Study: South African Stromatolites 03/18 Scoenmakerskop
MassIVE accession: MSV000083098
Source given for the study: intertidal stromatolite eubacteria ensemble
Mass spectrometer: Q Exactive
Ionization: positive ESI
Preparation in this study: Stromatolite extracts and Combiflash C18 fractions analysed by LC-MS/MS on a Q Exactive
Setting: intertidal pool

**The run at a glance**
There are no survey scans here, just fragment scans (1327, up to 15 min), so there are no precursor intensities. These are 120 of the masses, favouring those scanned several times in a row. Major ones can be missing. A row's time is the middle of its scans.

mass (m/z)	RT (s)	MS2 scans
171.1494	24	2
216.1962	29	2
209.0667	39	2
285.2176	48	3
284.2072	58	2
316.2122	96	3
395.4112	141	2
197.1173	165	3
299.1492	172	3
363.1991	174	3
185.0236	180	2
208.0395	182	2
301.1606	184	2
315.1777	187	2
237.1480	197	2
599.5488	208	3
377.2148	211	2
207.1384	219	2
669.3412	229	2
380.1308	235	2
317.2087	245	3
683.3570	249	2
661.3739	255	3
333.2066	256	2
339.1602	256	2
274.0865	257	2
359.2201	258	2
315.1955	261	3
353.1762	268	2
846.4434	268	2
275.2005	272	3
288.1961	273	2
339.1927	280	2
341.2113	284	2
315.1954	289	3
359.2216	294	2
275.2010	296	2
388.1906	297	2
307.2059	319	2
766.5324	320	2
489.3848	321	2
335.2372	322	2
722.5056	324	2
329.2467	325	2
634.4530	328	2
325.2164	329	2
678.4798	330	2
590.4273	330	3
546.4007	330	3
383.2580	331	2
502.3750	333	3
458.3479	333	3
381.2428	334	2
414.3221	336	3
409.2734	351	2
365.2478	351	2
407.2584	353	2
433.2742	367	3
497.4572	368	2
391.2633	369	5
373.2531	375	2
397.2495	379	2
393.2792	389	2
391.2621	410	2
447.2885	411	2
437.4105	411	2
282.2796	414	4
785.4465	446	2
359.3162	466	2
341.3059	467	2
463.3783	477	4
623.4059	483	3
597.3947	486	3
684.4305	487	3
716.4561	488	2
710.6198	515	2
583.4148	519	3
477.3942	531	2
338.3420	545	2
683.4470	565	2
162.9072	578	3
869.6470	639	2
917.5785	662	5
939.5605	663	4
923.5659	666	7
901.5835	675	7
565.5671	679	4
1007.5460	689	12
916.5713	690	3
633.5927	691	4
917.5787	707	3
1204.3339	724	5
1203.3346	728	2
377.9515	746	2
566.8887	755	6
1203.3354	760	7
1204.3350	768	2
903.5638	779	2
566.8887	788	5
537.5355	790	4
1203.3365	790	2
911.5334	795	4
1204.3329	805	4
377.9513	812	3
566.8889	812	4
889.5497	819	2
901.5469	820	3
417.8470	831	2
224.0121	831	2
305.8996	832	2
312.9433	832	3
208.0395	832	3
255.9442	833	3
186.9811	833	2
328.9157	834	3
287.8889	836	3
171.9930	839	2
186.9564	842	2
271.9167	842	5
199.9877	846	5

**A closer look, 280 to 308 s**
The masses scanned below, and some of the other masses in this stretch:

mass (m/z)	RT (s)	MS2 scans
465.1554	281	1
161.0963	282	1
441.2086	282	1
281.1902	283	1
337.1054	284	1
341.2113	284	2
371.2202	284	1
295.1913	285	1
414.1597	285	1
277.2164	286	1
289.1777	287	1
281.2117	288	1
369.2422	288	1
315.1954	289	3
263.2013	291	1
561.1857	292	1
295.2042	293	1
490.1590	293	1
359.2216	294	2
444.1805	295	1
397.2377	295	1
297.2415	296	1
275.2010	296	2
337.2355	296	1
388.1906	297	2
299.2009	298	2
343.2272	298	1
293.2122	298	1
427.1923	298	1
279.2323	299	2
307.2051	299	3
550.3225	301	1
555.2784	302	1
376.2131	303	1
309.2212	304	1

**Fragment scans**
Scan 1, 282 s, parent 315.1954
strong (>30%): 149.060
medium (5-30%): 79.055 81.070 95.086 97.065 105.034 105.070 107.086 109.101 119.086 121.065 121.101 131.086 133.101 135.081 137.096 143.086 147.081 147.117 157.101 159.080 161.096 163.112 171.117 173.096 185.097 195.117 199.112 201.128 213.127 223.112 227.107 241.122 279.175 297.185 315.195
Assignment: Tentatively 4-Oxoretinoic acid, CC(C=CC1=C(C)C(=O)CCC1(C)C)=CC=CC(C)=CC(=O)O (C20H26O3, [M+H]+). (p = 0.54). Likely class: Prenol lipids.
Candidates for C20H26O3 [M+H]+, with the chance of each:
- 54% 4-Oxoretinoic acid, CC(C=CC1=C(C)C(=O)CCC1(C)C)=CC=CC(C)=CC(=O)O
- 3% DACP analog of retinoic acid, CC(=O)C1=C(C=CC(C)=CC=CC(C)=CC(=O)O)C(C)(C)CC1
- 43% not listed
Assigned peaks:
- 79.055 = C6H7+
- 81.070 = C6H9+
- 95.086 = C7H11+
- 97.065 = C6H9O+
- 105.034 = C7H5O+
- 105.070 = C8H9+
- 107.086 = C8H11+
- 109.101 = C8H13+
- 119.086 = C9H11+
- 121.065 = C8H9O+
- 121.101 = C9H13+
- 131.086 = C10H11+
- 133.101 = C10H13+
- 135.081 = C9H11O+
- 137.096 = C9H13O+
- 143.086 = C11H11+
- 147.081 = C10H11O+
- 147.117 = C11H15+
- 149.060 = C9H9O2+
- 157.101 = C12H13+
- 159.080 = C11H11O+
- 161.096 = C11H13O+
- 163.112 = C11H15O+
- 171.117 = C13H15+
- 173.096 = C12H13O+
- 185.097 = C13H13O+
- 195.117 = C15H15+
- 199.112 = C14H15O+
- 201.128 = C14H17O+
- 213.127 = C15H17O+
- 227.107 = C15H15O2+ (loss of C5H12O)
- 241.122 = C16H17O2+ (loss of C4H10O)
- 279.175 = C20H23O+ (loss of 2 H2O)
- 297.185 = C20H25O2+ (loss of H2O)
- 315.195 = precursor

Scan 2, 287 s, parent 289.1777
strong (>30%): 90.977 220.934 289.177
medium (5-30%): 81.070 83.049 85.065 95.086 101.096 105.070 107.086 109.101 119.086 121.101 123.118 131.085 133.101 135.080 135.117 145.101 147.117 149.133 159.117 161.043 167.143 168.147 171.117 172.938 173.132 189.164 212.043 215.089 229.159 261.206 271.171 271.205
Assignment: Composition C16H26NaO3+; not identified further. Another ion of the same compound would help confirm this.

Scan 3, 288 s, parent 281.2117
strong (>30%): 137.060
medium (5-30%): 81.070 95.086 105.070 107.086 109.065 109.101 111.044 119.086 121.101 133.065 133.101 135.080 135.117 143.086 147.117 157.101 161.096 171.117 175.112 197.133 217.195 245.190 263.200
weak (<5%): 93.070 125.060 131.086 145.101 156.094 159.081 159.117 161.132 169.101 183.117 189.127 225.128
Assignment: Composition C17H29O3+; not identified further. (p = 0.99).
Assigned peaks:
- 81.070 = C6H9+
- 93.070 = C7H9+
- 95.086 = C7H11+
- 105.070 = C8H9+
- 107.086 = C8H11+
- 109.065 = C7H9O+
- 109.101 = C8H13+
- 111.044 = C6H7O2+
- 119.086 = C9H11+
- 121.101 = C9H13+
- 125.060 = C7H9O2+
- 131.086 = C10H11+
- 133.065 = C9H9O+
- 133.101 = C10H13+
- 135.080 = C9H11O+
- 135.117 = C10H15+
- 137.060 = C8H9O2+
- 143.086 = C11H11+
- 145.101 = C11H13+
- 147.117 = C11H15+
- 161.132 = C12H17+
- 183.117 = C14H15+
- 197.133 = C15H17+
- 217.195 = C16H25+ (loss of CH2O2 + H2O)
- 245.190 = C17H25O+ (loss of 2 H2O)
- 263.200 = C17H27O2+ (loss of H2O)

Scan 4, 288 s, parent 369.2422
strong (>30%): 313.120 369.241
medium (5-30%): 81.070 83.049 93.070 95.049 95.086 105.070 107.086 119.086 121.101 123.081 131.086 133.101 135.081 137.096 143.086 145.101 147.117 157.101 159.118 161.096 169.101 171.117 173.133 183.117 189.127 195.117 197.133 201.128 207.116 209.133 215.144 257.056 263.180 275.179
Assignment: Tentative composition C24H33O3+. (p = 0.57).
Assigned peaks:
- 81.070 = C6H9+
- 83.049 = C5H7O+
- 93.070 = C7H9+
- 95.049 = C6H7O+
- 95.086 = C7H11+
- 105.070 = C8H9+
- 107.086 = C8H11+
- 119.086 = C9H11+
- 121.101 = C9H13+
- 123.081 = C8H11O+
- 131.086 = C10H11+
- 133.101 = C10H13+
- 135.081 = C9H11O+
- 137.096 = C9H13O+
- 143.086 = C11H11+
- 145.101 = C11H13+
- 147.117 = C11H15+
- 157.101 = C12H13+
- 159.118 = C12H15+
- 161.096 = C11H13O+
- 169.101 = C13H13+
- 171.117 = C13H15+
- 173.133 = C13H17+
- 183.117 = C14H15+
- 189.127 = C13H17O+
- 195.117 = C15H15+
- 197.133 = C15H17+
- 201.128 = C14H17O+
- 207.116 = C16H15+
- 209.133 = C16H17+
- 215.144 = C15H19O+
- 263.180 = C20H23+
- 275.179 = C21H23+
- 369.241 = precursor

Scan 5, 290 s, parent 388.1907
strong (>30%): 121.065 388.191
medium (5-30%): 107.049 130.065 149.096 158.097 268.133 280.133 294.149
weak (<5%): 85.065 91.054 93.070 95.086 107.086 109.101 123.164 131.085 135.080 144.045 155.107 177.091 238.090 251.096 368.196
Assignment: Ranked ion formulas (unconfirmed): C25H26NO3+ 0.67; C17H30N3O5S+ 0.32. Under C25H26NO3+: assigned product ions: 294.149 C19H20NO2+, 280.133 C18H18NO2+, 268.133 C17H18NO2+, 177.091 C11H13O2+, 158.097 C11H12N+, 155.107 C9H15O2+, 149.096 C10H13O+, 144.045 C9H6NO+, 135.080 C9H11O+, 131.085 C10H11+, 130.065 C9H8N+, 121.065 C8H9O+, 109.101 C8H13+, 107.086 C8H11+, 107.049 C7H7O+, 95.086 C7H11+, 93.070 C7H9+, 91.054 C7H7+, 85.065 C5H9O+.

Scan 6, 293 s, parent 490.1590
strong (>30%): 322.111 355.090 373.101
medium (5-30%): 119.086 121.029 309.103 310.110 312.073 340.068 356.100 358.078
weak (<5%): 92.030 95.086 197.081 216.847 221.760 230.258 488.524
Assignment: Ranked ion formulas (unconfirmed): C19H29N3O10P+ 0.55. Under C19H29N3O10P+: assigned product ions: 373.101 C11H22N2O10P+, 356.100 C14H19N3O6P+, 355.090 C11H20N2O9P+, 197.081 C10H13O4+, 121.029 C7H5O2+, 119.086 C9H11+, 95.086 C7H11+.

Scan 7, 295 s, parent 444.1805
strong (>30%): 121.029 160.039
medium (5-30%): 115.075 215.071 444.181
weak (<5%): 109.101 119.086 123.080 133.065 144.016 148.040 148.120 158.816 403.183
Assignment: Ranked ion formulas (unconfirmed): C27H26NO5+ 0.71; C19H30N3O7S+ 0.22. Top candidate: [M+H]+ of C27H25NO5. Under C27H26NO5+: assigned ions: 215.071 C13H11O3+, 160.039 C9H6NO2+, 121.029 C7H5O2+, 115.075 C6H11O2+.

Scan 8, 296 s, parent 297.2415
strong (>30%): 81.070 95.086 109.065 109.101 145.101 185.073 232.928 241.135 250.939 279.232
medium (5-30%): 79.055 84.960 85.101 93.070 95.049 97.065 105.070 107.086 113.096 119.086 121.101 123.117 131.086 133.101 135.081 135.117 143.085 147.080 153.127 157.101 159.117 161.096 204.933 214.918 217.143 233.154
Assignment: Tentative composition C18H33O3+. (p = 0.80).
Assigned peaks:
- 79.055 = C6H7+
- 81.070 = C6H9+
- 85.101 = C6H13+
- 93.070 = C7H9+
- 95.049 = C6H7O+
- 95.086 = C7H11+
- 97.065 = C6H9O+
- 105.070 = C8H9+
- 107.086 = C8H11+
- 109.065 = C7H9O+
- 109.101 = C8H13+
- 113.096 = C7H13O+
- 119.086 = C9H11+
- 121.101 = C9H13+
- 123.117 = C9H15+
- 131.086 = C10H11+
- 133.101 = C10H13+
- 135.081 = C9H11O+
- 135.117 = C10H15+
- 143.085 = C11H11+
- 145.101 = C11H13+
- 147.080 = C10H11O+
- 153.127 = C10H17O+
- 157.101 = C12H13+
- 159.117 = C12H15+
- 161.096 = C11H13O+
- 279.232 = C18H31O2+ (loss of H2O)

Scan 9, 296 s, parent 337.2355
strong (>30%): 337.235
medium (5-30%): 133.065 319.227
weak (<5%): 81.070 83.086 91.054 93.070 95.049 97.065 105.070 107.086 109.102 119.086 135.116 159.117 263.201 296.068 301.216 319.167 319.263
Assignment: By mass alone: 159.117 C12H15+, 119.086 C9H11+, 109.102 C8H13+, 107.086 C8H11+, 105.070 C8H9+, 95.049 C6H7O+, 93.070 C7H9+, 83.086 C6H11+, 81.070 C6H9+.

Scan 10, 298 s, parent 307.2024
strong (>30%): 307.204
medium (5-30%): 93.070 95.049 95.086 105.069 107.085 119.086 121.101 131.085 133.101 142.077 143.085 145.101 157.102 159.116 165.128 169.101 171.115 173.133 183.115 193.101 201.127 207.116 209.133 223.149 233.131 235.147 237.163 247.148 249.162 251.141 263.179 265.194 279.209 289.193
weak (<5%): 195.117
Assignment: Tentative composition C15H32O4P+. May be an in-source fragment. (p = 0.71).
Assigned peaks:
- 93.070 = C7H9+
- 95.049 = C6H7O+
- 95.086 = C7H11+
- 105.069 = C8H9+
- 107.085 = C8H11+
- 119.086 = C9H11+
- 121.101 = C9H13+
- 131.085 = C10H11+
- 133.101 = C10H13+
- 145.101 = C11H13+
- 157.102 = C12H13+
- 159.116 = C12H15+
- 165.128 = C11H17O+
- 173.133 = C13H17+
- 183.115 = C7H20O3P+
- 233.131 = C11H22O3P+ (loss of C4H10O)
- 235.147 = C11H24O3P+ (loss of C4H8O)
- 249.162 = C12H26O3P+ (loss of C3H6O)
- 251.141 = C11H24O4P+ (loss of C4H8)
- 265.194 = C13H30O3P+ (loss of C2H2O)
- 279.209 = C14H32O3P+ (loss of CO)
- 289.193 = C15H30O3P+ (loss of H2O)
- 307.204 = precursor

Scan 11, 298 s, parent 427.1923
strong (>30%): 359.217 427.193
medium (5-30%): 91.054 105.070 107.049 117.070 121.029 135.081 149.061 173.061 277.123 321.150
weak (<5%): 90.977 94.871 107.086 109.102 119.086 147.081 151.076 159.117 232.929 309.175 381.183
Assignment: By mass alone: 159.117 C12H15+, 151.076 C9H11O2+, 135.081 C9H11O+, 119.086 C9H11+, 117.070 C9H9+, 109.102 C8H13+, 107.086 C8H11+, 107.049 C7H7O+, 105.070 C8H9+, 91.054 C7H7+. Often a marker: 91.054 (benzyl or tropylium); isomers are possible.

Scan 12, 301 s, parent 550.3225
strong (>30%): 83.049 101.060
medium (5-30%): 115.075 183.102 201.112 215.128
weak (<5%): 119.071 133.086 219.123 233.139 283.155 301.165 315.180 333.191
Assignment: C26H48NO11+; most likely C26H44O11 as [M+NH4]+. No structure assigned. (p = 0.98). Likely class: Carboxylic acids and derivatives.
Assigned peaks:
- 83.049 = C5H7O+
- 101.060 = C5H9O2+
- 115.075 = C6H11O2+
- 183.102 = C10H15O3+
- 201.112 = C10H17O4+
- 215.128 = C11H19O4+

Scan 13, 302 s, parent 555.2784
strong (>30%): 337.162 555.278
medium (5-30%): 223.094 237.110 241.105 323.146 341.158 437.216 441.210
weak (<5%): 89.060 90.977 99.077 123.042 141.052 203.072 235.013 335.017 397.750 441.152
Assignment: Comes out with scan 12, and the two masses fit one molecule, C26H44O11, as [M+NH4]+ there and [M+Na]+ here. The ion is then C26H44NaO11+.
Assigned peaks:
- 123.042 = C5H8NaO2+
- 141.052 = C5H10NaO3+
- 223.094 = C10H16NaO4+
- 237.110 = C11H18NaO4+
- 241.105 = C10H18NaO5+
- 323.146 = C15H24NaO6+
- 337.162 = C16H26NaO6+
- 341.158 = C15H26NaO7+
- 441.210 = C20H34NaO9+
- 555.278 = precursor

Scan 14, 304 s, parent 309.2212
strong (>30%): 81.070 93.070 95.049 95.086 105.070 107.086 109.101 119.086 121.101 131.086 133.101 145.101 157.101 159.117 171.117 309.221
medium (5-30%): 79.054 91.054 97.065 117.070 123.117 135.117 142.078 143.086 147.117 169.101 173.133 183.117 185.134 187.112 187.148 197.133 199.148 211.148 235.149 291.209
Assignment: Composition C22H29O+; not identified further. (p = 0.97).
Assigned peaks:
- 79.054 = C6H7+
- 81.070 = C6H9+
- 91.054 = C7H7+
- 93.070 = C7H9+
- 95.049 = C6H7O+
- 95.086 = C7H11+
- 97.065 = C6H9O+
- 105.070 = C8H9+
- 107.086 = C8H11+
- 109.101 = C8H13+
- 117.070 = C9H9+
- 119.086 = C9H11+
- 121.101 = C9H13+
- 123.117 = C9H15+
- 131.086 = C10H11+
- 133.101 = C10H13+
- 135.117 = C10H15+
- 142.078 = C11H10+•
- 143.086 = C11H11+
- 145.101 = C11H13+
- 147.117 = C11H15+
- 157.101 = C12H13+
- 159.117 = C12H15+
- 169.101 = C13H13+
- 171.117 = C13H15+
- 173.133 = C13H17+
- 183.117 = C14H15+
- 187.112 = C13H15O+
- 187.148 = C14H19+
- 197.133 = C15H17+
- 199.148 = C15H19+
- 211.148 = C16H19+ (loss of C6H10O)
- 235.149 = C18H19+ (loss of C4H10O)
- 309.221 = precursor

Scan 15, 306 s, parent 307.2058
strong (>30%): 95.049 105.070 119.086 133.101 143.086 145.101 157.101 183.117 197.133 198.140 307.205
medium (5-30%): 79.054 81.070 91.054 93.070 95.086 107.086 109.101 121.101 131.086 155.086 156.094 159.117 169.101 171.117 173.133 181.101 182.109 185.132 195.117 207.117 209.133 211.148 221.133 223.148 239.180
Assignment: Tentative composition C22H27O+. (p = 0.81).
Assigned peaks:
- 79.054 = C6H7+
- 81.070 = C6H9+
- 91.054 = C7H7+
- 93.070 = C7H9+
- 95.049 = C6H7O+
- 95.086 = C7H11+
- 105.070 = C8H9+
- 107.086 = C8H11+
- 109.101 = C8H13+
- 119.086 = C9H11+
- 121.101 = C9H13+
- 131.086 = C10H11+
- 133.101 = C10H13+
- 143.086 = C11H11+
- 145.101 = C11H13+
- 155.086 = C12H11+
- 156.094 = C12H12+•
- 157.101 = C12H13+
- 159.117 = C12H15+
- 169.101 = C13H13+
- 171.117 = C13H15+
- 173.133 = C13H17+
- 181.101 = C14H13+
- 182.109 = C14H14+•
- 183.117 = C14H15+
- 185.132 = C14H17+
- 195.117 = C15H15+
- 197.133 = C15H17+
- 198.140 = C15H18+•
- 207.117 = C16H15+
- 209.133 = C16H17+ (loss of C6H10O)
- 211.148 = C16H19+ (loss of C6H8O)
- 221.133 = C17H17+ (loss of C5H10O)
- 223.148 = C17H19+ (loss of C5H8O)
- 239.180 = C18H23+ (loss of C4H4O)
- 307.205 = precursor

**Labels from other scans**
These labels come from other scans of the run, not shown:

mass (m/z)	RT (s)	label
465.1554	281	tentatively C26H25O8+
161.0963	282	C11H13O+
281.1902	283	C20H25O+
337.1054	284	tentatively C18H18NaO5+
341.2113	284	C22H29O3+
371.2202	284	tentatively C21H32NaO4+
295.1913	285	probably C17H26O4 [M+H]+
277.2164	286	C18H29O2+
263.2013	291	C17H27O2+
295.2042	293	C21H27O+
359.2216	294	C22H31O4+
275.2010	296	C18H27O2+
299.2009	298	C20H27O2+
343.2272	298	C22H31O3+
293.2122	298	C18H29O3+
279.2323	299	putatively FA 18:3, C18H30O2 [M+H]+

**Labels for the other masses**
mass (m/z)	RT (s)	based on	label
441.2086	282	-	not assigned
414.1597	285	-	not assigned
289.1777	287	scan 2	probably C16H26NaO3+
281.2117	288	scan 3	C17H29O3+
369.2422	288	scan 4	tentatively C24H33O3+
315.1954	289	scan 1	tentatively 4-Oxoretinoic acid, C20H26O3 [M+H]+
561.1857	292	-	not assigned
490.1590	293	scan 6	not assigned
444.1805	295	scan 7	not assigned
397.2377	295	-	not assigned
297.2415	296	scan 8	tentatively C18H33O3+
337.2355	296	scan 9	not assigned
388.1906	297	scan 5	not assigned
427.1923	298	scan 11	not assigned
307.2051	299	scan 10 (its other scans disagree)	tentatively C15H32O4P+
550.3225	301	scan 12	probably C26H44O11 [M+NH4]+
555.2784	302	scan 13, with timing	probably [M+Na]+ of the molecule that gives 550.3225 (C26H44O11)
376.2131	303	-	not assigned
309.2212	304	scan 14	C22H29O+

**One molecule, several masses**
- At 301 s, 2 masses probably come from one molecule, C26H44O11: 550.3225 [M+NH4]+ and 555.2784 [M+Na]+.